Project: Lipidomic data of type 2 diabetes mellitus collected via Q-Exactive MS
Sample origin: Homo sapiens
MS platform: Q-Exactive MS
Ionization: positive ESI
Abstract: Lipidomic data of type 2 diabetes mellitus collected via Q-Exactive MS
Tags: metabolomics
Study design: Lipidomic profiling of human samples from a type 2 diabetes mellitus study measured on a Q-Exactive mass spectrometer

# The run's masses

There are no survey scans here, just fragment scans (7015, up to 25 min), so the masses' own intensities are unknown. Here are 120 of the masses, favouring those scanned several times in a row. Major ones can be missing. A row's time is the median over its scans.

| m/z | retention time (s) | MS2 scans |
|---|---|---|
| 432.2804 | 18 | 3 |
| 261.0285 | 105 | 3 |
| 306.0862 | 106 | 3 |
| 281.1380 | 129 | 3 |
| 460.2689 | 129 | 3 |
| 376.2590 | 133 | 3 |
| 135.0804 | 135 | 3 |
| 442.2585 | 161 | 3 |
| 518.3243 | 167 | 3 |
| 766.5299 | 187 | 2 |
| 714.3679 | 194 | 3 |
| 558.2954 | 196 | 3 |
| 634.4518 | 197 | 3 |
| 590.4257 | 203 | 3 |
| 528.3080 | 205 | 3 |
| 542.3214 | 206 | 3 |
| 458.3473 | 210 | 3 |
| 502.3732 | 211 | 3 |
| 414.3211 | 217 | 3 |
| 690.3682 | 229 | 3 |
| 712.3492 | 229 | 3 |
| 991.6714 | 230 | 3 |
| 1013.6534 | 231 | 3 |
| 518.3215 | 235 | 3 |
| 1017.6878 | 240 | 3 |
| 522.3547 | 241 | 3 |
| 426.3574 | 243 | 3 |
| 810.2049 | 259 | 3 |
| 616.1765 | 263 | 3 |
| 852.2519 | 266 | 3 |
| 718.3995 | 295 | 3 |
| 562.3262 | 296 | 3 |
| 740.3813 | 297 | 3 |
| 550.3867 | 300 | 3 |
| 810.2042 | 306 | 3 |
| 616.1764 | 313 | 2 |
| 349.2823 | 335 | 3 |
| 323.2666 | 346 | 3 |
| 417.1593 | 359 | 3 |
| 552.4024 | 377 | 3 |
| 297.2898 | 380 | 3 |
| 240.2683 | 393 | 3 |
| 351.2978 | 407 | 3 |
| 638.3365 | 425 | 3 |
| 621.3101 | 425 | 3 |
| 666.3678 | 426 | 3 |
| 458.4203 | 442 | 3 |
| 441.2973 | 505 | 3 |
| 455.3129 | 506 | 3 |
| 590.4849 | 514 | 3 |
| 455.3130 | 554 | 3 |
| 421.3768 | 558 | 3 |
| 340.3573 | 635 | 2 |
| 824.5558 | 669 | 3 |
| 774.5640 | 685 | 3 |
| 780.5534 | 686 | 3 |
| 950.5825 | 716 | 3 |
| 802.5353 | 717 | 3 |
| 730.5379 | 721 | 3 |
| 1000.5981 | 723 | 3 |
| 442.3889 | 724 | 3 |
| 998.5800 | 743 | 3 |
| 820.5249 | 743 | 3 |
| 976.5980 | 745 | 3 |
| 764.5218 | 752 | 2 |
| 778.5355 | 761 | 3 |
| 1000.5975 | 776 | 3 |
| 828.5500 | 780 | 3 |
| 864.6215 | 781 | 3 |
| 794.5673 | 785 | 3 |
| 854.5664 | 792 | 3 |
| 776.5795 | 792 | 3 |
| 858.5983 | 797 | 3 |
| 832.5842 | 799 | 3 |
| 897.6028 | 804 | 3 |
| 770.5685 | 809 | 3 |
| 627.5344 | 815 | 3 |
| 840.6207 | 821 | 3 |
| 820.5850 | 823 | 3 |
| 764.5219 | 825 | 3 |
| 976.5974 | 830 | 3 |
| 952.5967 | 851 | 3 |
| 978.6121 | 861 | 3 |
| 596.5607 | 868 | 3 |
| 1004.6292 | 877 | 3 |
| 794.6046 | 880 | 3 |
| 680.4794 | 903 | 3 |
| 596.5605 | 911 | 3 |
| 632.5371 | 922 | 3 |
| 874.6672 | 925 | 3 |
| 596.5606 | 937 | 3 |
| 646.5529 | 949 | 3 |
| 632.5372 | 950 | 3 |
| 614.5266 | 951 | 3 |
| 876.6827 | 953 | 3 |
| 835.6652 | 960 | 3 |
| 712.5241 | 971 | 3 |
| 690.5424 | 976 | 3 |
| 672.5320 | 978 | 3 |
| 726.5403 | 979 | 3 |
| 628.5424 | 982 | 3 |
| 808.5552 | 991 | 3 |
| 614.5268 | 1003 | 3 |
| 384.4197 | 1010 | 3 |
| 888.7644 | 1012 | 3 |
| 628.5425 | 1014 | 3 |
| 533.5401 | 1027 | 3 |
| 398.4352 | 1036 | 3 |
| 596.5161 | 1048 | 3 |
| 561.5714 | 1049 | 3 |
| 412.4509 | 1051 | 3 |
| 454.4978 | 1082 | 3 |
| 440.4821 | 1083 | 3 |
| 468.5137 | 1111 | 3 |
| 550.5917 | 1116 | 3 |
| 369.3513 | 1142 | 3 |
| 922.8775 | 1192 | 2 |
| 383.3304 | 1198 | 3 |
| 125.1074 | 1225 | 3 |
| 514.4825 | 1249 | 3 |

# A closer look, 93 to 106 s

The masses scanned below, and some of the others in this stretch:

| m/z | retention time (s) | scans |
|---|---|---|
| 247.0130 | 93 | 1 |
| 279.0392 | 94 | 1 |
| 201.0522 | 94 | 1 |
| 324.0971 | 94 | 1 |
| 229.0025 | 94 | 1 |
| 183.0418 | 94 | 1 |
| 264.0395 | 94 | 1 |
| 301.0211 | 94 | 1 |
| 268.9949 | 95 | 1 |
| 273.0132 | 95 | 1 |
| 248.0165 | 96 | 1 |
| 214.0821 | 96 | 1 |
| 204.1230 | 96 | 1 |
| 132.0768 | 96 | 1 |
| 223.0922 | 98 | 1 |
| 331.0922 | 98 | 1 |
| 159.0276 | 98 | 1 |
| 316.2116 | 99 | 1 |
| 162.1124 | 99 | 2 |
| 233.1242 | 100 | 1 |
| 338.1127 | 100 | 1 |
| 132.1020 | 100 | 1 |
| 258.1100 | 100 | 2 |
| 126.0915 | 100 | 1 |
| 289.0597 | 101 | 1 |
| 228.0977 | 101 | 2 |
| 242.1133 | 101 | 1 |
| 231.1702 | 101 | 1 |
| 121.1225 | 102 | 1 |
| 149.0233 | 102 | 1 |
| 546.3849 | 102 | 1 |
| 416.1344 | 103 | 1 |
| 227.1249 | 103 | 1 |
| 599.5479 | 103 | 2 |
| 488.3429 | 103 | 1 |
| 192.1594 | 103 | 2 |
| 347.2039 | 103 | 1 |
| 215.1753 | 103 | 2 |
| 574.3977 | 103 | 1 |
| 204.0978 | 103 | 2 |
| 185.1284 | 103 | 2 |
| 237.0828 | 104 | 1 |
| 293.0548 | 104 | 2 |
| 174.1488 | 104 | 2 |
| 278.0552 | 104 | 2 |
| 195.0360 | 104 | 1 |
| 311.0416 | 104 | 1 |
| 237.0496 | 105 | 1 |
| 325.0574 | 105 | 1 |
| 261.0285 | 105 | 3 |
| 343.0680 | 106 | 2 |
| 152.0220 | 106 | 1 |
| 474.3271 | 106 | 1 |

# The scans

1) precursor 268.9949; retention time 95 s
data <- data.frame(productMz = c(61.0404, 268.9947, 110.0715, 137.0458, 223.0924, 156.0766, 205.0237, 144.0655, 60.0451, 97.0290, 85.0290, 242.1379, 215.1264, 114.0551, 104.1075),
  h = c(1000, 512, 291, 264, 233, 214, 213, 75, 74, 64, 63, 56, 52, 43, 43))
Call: Ion formula C5H12NaO7P2+; adduct and structure open. This ion alone may not settle the call. Much of the strong signal is not assigned to this ion.

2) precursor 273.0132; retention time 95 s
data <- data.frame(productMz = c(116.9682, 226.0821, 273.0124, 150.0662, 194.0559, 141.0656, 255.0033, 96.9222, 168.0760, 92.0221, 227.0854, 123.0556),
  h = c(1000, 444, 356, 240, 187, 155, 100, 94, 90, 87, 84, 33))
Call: Reads as inorganic or metal-containing ion. This scan alone may not settle the call.

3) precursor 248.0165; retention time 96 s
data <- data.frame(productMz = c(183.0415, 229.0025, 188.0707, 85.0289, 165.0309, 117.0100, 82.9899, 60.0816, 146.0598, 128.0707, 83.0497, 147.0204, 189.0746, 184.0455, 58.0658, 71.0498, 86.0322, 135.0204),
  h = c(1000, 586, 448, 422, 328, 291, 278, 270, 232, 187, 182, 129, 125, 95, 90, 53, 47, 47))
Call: Ion formula probably C5H13O7P2+. The selected precursor is its M+1 isotope peak.

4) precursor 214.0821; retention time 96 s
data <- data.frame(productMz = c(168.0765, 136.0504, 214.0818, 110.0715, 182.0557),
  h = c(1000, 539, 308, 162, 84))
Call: Likely 3-(1H-imidazol-5-yl)-2-(methoxycarbonylamino)propanoic acid, COC(=O)NC(Cc1cnc[nH]1)C(=O)O (C8H11N3O4, [M+H]+). Class: Carboxylic acids and derivatives.
Ranked candidates for C8H11N3O4 [M+H]+: 75% 3-(1H-imidazol-5-yl)-2-(methoxycarbonylamino)propanoic acid, COC(=O)NC(Cc1cnc[nH]1)C(=O)O; 25% other
Peak formulas, by exact mass: m/z 110.0715 C5H8N3+ histidine immonium; m/z 136.0504 C6H6N3O+ (C2H6O3 lost); m/z 168.0765 C7H10N3O2+ (CH2O2 lost); m/z 182.0557 C7H8N3O3+ (CH4O lost); m/z 214.0818 C8H12N3O4+ (precursor)

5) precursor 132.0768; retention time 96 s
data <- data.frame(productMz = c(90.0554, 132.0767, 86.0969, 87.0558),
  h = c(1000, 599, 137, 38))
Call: Ion formula C4H10N3O2+; adduct and structure open. Class: Carboxylic acids and derivatives.
Peak formulas, by exact mass: m/z 90.0554 C3H8NO2+ (CH2N2 lost); m/z 132.0767 C4H10N3O2+ (precursor)

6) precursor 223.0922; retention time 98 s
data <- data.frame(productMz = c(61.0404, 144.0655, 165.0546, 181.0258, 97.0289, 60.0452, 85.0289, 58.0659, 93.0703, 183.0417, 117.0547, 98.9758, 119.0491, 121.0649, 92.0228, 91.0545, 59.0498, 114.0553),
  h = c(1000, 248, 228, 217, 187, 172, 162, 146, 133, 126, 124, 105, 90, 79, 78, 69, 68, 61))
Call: Ion C7H15N2O6+, likely [M+H]+ of C7H14N2O6; structure open.
Ranked candidates for C7H14N2O6 [M+H]+: 44% NC(=O)NC1OC(CO)C(O)C(O)C1O; 56% other
Peak formulas, by exact mass: m/z 58.0659 C3H8N+ (C4H7NO6 lost); m/z 59.0498 C3H7O+ (C4H8N2O5 lost); m/z 60.0452 C2H6NO+ (C5H9NO5 lost); m/z 85.0289 C4H5O2+ (C3H10N2O4 lost); m/z 97.0289 C5H5O2+; m/z 114.0553 C5H8NO2+ (C2H7NO4 lost); m/z 117.0547 C5H9O3+ (C2H6N2O3 lost); m/z 144.0655 C6H10NO3+ (CH5NO3 lost)

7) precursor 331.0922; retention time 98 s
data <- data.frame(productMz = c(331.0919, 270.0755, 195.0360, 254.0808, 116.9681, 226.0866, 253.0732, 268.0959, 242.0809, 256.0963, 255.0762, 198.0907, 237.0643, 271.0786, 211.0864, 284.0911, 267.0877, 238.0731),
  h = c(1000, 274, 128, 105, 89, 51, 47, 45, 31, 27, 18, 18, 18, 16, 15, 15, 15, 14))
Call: Ion C16H15N2O6+, likely [M+H]+ of C16H14N2O6; structure open.

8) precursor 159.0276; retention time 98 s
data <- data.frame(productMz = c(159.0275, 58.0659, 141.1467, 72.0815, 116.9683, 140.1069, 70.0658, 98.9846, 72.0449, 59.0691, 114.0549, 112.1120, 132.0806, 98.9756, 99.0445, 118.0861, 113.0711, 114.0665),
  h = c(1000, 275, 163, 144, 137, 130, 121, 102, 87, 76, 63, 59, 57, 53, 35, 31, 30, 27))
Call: By mass alone: 99.0445 C5H7O2+. No confident formula. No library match.

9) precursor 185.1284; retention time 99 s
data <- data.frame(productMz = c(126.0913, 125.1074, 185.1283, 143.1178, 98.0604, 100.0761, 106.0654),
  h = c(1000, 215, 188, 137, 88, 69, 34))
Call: Likely N-[3-(2-oxopyrrolidin-1-yl)propyl]acetamide, CC(=O)NCCCN1CCCC1=O (C9H16N2O2, [M+H]+). Class: Pyrrolidines.
Ranked candidates for C9H16N2O2 [M+H]+: 77% N-[3-(2-oxopyrrolidin-1-yl)propyl]acetamide, CC(=O)NCCCN1CCCC1=O; 23% other
Peak formulas, by exact mass: m/z 98.0604 C5H8NO+ (C4H9NO lost); m/z 100.0761 C5H10NO+ (C4H7NO lost); m/z 125.1074 C7H13N2+ (C2H4O2 lost); m/z 126.0913 C7H12NO+ (*CCCN1CCCC1=O); m/z 143.1178 C7H15N2O+ (C2H2O lost); m/z 185.1283 C9H17N2O2+ (precursor)

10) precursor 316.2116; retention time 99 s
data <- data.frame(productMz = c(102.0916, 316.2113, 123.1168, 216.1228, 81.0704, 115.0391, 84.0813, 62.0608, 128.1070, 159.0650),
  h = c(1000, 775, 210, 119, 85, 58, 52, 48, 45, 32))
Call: Ion C16H30NO5+, likely [M+H]+ of C16H29NO5; structure open.
Ranked candidates for C16H29NO5 [M+H]+: 11% COC(=O)CCC(=O)OCCN1C(C)(C)CC(O)CC1(C)C; 3% CC1(C)CC(OC(=O)CCCC(=O)O)CC(C)(C)N1CCO (in silico); 3% COC(=O)CCC(=O)OC1CC(C)(C)N(CCO)C(C)(C)C1 (in silico); 83% other
Peak formulas, by exact mass: m/z 62.0608 C2H8NO+; m/z 81.0704 C6H9+; m/z 84.0813 C5H10N+; m/z 102.0916 C5H12NO+; m/z 115.0391 C5H7O3+; m/z 123.1168 C9H15+ (C7H15NO5 lost); m/z 128.1070 C7H14NO+ (C9H16O4 lost); m/z 216.1228 C10H18NO4+ (C6H12O lost); m/z 316.2113 C16H30NO5+ (precursor)

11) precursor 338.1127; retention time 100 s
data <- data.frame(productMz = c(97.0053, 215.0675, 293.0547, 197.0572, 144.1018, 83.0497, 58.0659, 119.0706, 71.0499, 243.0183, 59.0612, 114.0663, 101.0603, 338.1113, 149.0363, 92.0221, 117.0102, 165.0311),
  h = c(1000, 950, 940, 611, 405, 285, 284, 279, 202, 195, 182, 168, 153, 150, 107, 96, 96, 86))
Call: Neutral losses: C2H7N to 293.0547. By mass alone: 119.0706 C5H11O3+, 114.0663 C4H8N3O+, 101.0603 C5H9O2+, 83.0497 C5H7O+. No confident formula. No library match.

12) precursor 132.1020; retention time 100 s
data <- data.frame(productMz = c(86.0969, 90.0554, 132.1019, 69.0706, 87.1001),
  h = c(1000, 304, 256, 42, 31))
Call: Tentatively Leucine, CC(C)CC(N)C(=O)O or a related isomer (C6H13NO2, [M+H]+). Class: Carboxylic acids and derivatives.
Peak formulas, by exact mass: m/z 69.0706 C5H9+ (CH5NO2 lost); m/z 86.0969 C5H12N+ (CH2O2 lost); m/z 90.0554 C3H8NO2+ (C3H6 lost); m/z 132.1019 C6H14NO2+ (precursor)

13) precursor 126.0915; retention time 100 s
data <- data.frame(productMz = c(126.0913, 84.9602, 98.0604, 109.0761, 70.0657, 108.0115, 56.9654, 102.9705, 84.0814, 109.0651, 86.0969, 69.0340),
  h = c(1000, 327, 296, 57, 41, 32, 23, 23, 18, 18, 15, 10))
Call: Ion formula C7H12NO+; adduct and structure open. Possibly formed in the source.

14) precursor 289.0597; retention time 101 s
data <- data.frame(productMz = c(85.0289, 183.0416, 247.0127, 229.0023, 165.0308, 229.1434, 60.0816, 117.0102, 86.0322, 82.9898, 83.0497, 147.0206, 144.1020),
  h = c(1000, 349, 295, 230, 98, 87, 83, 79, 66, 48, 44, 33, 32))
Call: Neutral losses: C3H6 to 247.0127. By mass alone: 85.0289 C4H5O2+. Often a marker: 85.0289 (the acylcarnitine marker); isomers are possible. No confident formula. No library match.

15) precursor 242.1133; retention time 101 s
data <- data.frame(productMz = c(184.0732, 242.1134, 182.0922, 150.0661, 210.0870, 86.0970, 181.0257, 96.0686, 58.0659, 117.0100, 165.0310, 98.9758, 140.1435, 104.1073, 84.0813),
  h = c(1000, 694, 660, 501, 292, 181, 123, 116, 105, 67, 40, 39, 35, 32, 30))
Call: Neutral losses: CH4O to 210.0870, C2H4O2 to 182.0922. Formula candidates: C10H16N3O4+ 0.62. If right, neutral C10H15N3O4, [M+H]+. If C10H16N3O4+: assigned ions: 210.0870 C9H12N3O3+, 182.0922 C8H12N3O2+, 150.0661 C7H8N3O+, 86.0970 C5H12N+, 58.0659 C3H8N+. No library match.

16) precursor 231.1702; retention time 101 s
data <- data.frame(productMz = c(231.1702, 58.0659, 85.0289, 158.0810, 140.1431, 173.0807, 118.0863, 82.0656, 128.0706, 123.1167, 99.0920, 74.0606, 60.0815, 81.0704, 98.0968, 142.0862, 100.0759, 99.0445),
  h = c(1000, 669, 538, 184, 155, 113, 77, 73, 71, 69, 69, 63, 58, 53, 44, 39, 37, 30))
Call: Ion formula probably C11H23N2O3+.
Peak formulas, by exact mass: m/z 58.0659 C3H8N+ (C8H15NO3 lost); m/z 60.0815 C3H10N+ (C8H13NO3 lost); m/z 74.0606 C3H8NO+ (C8H15NO2 lost); m/z 81.0704 C6H9+ (C5H14N2O3 lost); m/z 82.0656 C5H8N+ (C6H15NO3 lost); m/z 85.0289 C4H5O2+ (C7H18N2O lost); m/z 98.0968 C6H12N+ (C5H11NO3 lost); m/z 99.0445 C5H7O2+ (C6H16N2O lost); m/z 99.0920 C5H11N2+ (C6H12O3 lost); m/z 100.0759 C5H10NO+ (C6H13NO2 lost); m/z 118.0863 C5H12NO2+ (C6H11NO lost); m/z 123.1167 C9H15+ (C2H8N2O3 lost); m/z 128.0706 C6H10NO2+ (C5H13NO lost); m/z 140.1431 C9H18N+ (C2H5NO3 lost); m/z 142.0862 C7H12NO2+ (C4H11NO lost); m/z 158.0810 C7H12NO3+ (C4H11N lost); m/z 231.1702 C11H23N2O3+ (precursor)

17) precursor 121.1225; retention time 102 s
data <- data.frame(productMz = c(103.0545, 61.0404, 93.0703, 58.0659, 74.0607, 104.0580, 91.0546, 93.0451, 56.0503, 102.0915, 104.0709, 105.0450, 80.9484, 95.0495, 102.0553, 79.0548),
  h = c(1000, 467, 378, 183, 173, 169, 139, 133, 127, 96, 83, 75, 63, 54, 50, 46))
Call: No confident formula. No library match.

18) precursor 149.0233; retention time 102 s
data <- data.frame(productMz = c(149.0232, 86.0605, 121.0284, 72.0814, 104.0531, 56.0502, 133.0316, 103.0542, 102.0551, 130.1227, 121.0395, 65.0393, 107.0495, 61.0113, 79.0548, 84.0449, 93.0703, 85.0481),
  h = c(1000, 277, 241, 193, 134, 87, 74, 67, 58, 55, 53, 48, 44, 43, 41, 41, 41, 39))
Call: Ion formula C8H5O3+; adduct and structure open.

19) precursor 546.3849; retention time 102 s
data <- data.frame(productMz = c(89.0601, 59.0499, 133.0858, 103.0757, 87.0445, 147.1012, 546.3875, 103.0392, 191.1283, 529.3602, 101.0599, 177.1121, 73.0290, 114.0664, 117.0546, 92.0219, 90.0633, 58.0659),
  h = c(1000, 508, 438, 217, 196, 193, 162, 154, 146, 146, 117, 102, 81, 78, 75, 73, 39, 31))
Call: Ion formula probably C25H56NO11+.
Ranked candidates for C25H52O11 [M+NH4]+: 24% CCCCOCCOCCOCCOCCOCCOCCOCCOCCOCCOCCOC; 76% other
Peak formulas, by exact mass: m/z 59.0499 C3H7O+; m/z 73.0290 C3H5O2+; m/z 87.0445 C4H7O2+; m/z 89.0601 C4H9O2+; m/z 101.0599 C5H9O2+; m/z 103.0392 C4H7O3+; m/z 103.0757 C5H11O2+; m/z 117.0546 C5H9O3+; m/z 133.0858 C6H13O3+; m/z 147.1012 C7H15O3+; m/z 177.1121 C8H17O4+; m/z 191.1283 C9H19O4+; m/z 529.3602 C25H53O11+ (NH3 lost); m/z 546.3875 C25H56NO11+ (precursor)

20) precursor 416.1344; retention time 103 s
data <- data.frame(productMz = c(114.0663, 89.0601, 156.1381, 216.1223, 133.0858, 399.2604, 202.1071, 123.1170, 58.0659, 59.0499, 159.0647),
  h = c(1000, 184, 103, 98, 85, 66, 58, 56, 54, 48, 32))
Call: By mass alone: 133.0858 C6H13O3+, 123.1170 C9H15+, 114.0663 C4H8N3O+, 89.0601 C4H9O2+. Often a marker: 89.0601 (polyethylene glycol unit); isomers are possible. No confident formula. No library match.

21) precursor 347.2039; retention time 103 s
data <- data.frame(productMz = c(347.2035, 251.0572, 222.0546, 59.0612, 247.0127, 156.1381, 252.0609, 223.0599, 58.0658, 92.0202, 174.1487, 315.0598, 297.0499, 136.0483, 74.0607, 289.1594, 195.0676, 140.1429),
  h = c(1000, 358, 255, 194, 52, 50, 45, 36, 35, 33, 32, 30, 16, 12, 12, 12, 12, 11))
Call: Ion formula probably C15H32NaO7+. This ion alone may not settle the call.

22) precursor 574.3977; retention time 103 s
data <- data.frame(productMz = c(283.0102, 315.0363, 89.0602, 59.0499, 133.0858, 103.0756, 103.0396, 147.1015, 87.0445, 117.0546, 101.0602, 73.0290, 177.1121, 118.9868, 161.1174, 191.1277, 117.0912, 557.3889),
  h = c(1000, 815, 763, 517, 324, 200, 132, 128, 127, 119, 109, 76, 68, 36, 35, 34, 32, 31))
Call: By mass alone: 147.1015 C7H15O3+, 133.0858 C6H13O3+, 117.0546 C5H9O3+, 103.0756 C5H11O2+, 103.0396 C4H7O3+, 101.0602 C5H9O2+, 89.0602 C4H9O2+, 87.0445 C4H7O2+, 73.0290 C3H5O2+. Often a marker: 133.0858 (polyethylene glycol unit), 89.0602 (polyethylene glycol unit); isomers are possible. No confident formula. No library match.

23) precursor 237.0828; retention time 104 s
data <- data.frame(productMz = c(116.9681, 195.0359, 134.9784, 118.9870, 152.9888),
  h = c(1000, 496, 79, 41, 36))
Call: Reads as inorganic or metal-containing ion.

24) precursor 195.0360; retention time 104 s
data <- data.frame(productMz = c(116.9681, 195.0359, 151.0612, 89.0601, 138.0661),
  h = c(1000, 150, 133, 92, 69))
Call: Reads as inorganic or metal-containing ion.

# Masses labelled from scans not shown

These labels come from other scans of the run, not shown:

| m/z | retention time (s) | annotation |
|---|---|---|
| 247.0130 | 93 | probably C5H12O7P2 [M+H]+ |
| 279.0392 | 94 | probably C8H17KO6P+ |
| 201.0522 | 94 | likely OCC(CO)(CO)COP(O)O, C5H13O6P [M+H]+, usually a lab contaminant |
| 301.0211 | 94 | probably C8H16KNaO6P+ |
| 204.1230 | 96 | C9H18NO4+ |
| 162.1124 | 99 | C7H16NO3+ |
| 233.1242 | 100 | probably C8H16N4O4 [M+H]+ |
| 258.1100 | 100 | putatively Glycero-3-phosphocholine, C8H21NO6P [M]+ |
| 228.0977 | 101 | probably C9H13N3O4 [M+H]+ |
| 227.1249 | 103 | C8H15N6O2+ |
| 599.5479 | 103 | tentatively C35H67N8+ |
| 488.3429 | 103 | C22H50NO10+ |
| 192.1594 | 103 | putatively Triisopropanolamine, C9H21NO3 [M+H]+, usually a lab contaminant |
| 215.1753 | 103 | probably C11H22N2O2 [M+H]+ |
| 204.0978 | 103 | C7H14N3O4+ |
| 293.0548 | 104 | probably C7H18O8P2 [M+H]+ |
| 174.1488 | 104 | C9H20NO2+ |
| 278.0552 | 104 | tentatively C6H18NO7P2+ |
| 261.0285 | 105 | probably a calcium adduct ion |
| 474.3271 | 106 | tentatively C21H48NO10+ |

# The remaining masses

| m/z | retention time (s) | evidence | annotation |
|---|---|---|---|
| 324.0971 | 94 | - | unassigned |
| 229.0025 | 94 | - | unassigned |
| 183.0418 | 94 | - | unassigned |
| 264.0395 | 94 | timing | probably [M+NH4]+ of the molecule that gives 247.0130 (C5H12O7P2) |
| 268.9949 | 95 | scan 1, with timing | probably [M+Na]+ of the molecule that gives 247.0130 (C5H12O7P2) |
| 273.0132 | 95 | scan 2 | probably an inorganic or metal-containing ion |
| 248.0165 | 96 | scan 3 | perhaps an isotope peak of C5H13O7P2+ |
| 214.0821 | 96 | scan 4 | likely 3-(1H-imidazol-5-yl)-2-(methoxycarbonylamino)propanoic acid, C8H11N3O4 [M+H]+ |
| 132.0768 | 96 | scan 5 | C4H10N3O2+ |
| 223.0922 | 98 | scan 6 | probably C7H14N2O6 [M+H]+ |
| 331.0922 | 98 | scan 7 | probably C16H14N2O6 [M+H]+ |
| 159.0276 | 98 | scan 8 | unassigned |
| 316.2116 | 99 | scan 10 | probably C16H29NO5 [M+H]+ |
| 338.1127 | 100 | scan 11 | unassigned |
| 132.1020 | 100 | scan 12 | tentatively Leucine or an isomer, C6H13NO2 [M+H]+ |
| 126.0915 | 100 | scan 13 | probably C7H12NO+ |
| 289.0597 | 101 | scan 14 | unassigned |
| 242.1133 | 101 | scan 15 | unassigned |
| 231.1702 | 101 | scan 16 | tentatively C11H23N2O3+ |
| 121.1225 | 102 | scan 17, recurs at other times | unassigned (perhaps background, or a peak's tail) |
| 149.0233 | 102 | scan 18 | probably C8H5O3+ |
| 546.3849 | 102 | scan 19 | tentatively C25H56NO11+ |
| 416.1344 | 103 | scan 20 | unassigned |
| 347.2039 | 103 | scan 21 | tentatively C15H32NaO7+ |
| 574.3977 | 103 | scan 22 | unassigned |
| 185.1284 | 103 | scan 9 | likely N-[3-(2-oxopyrrolidin-1-yl)propyl]acetamide, C9H16N2O2 [M+H]+ |
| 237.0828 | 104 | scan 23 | probably an inorganic or metal-containing ion |
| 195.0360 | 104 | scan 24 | probably an inorganic or metal-containing ion |
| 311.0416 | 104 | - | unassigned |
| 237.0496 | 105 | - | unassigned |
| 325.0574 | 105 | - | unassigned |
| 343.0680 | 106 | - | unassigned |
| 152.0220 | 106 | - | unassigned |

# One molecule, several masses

- At 93 s, 3 masses probably come from one molecule, C5H12O7P2: 247.0130 [M+H]+, 268.9949 [M+Na]+ and 264.0395 [M+NH4]+.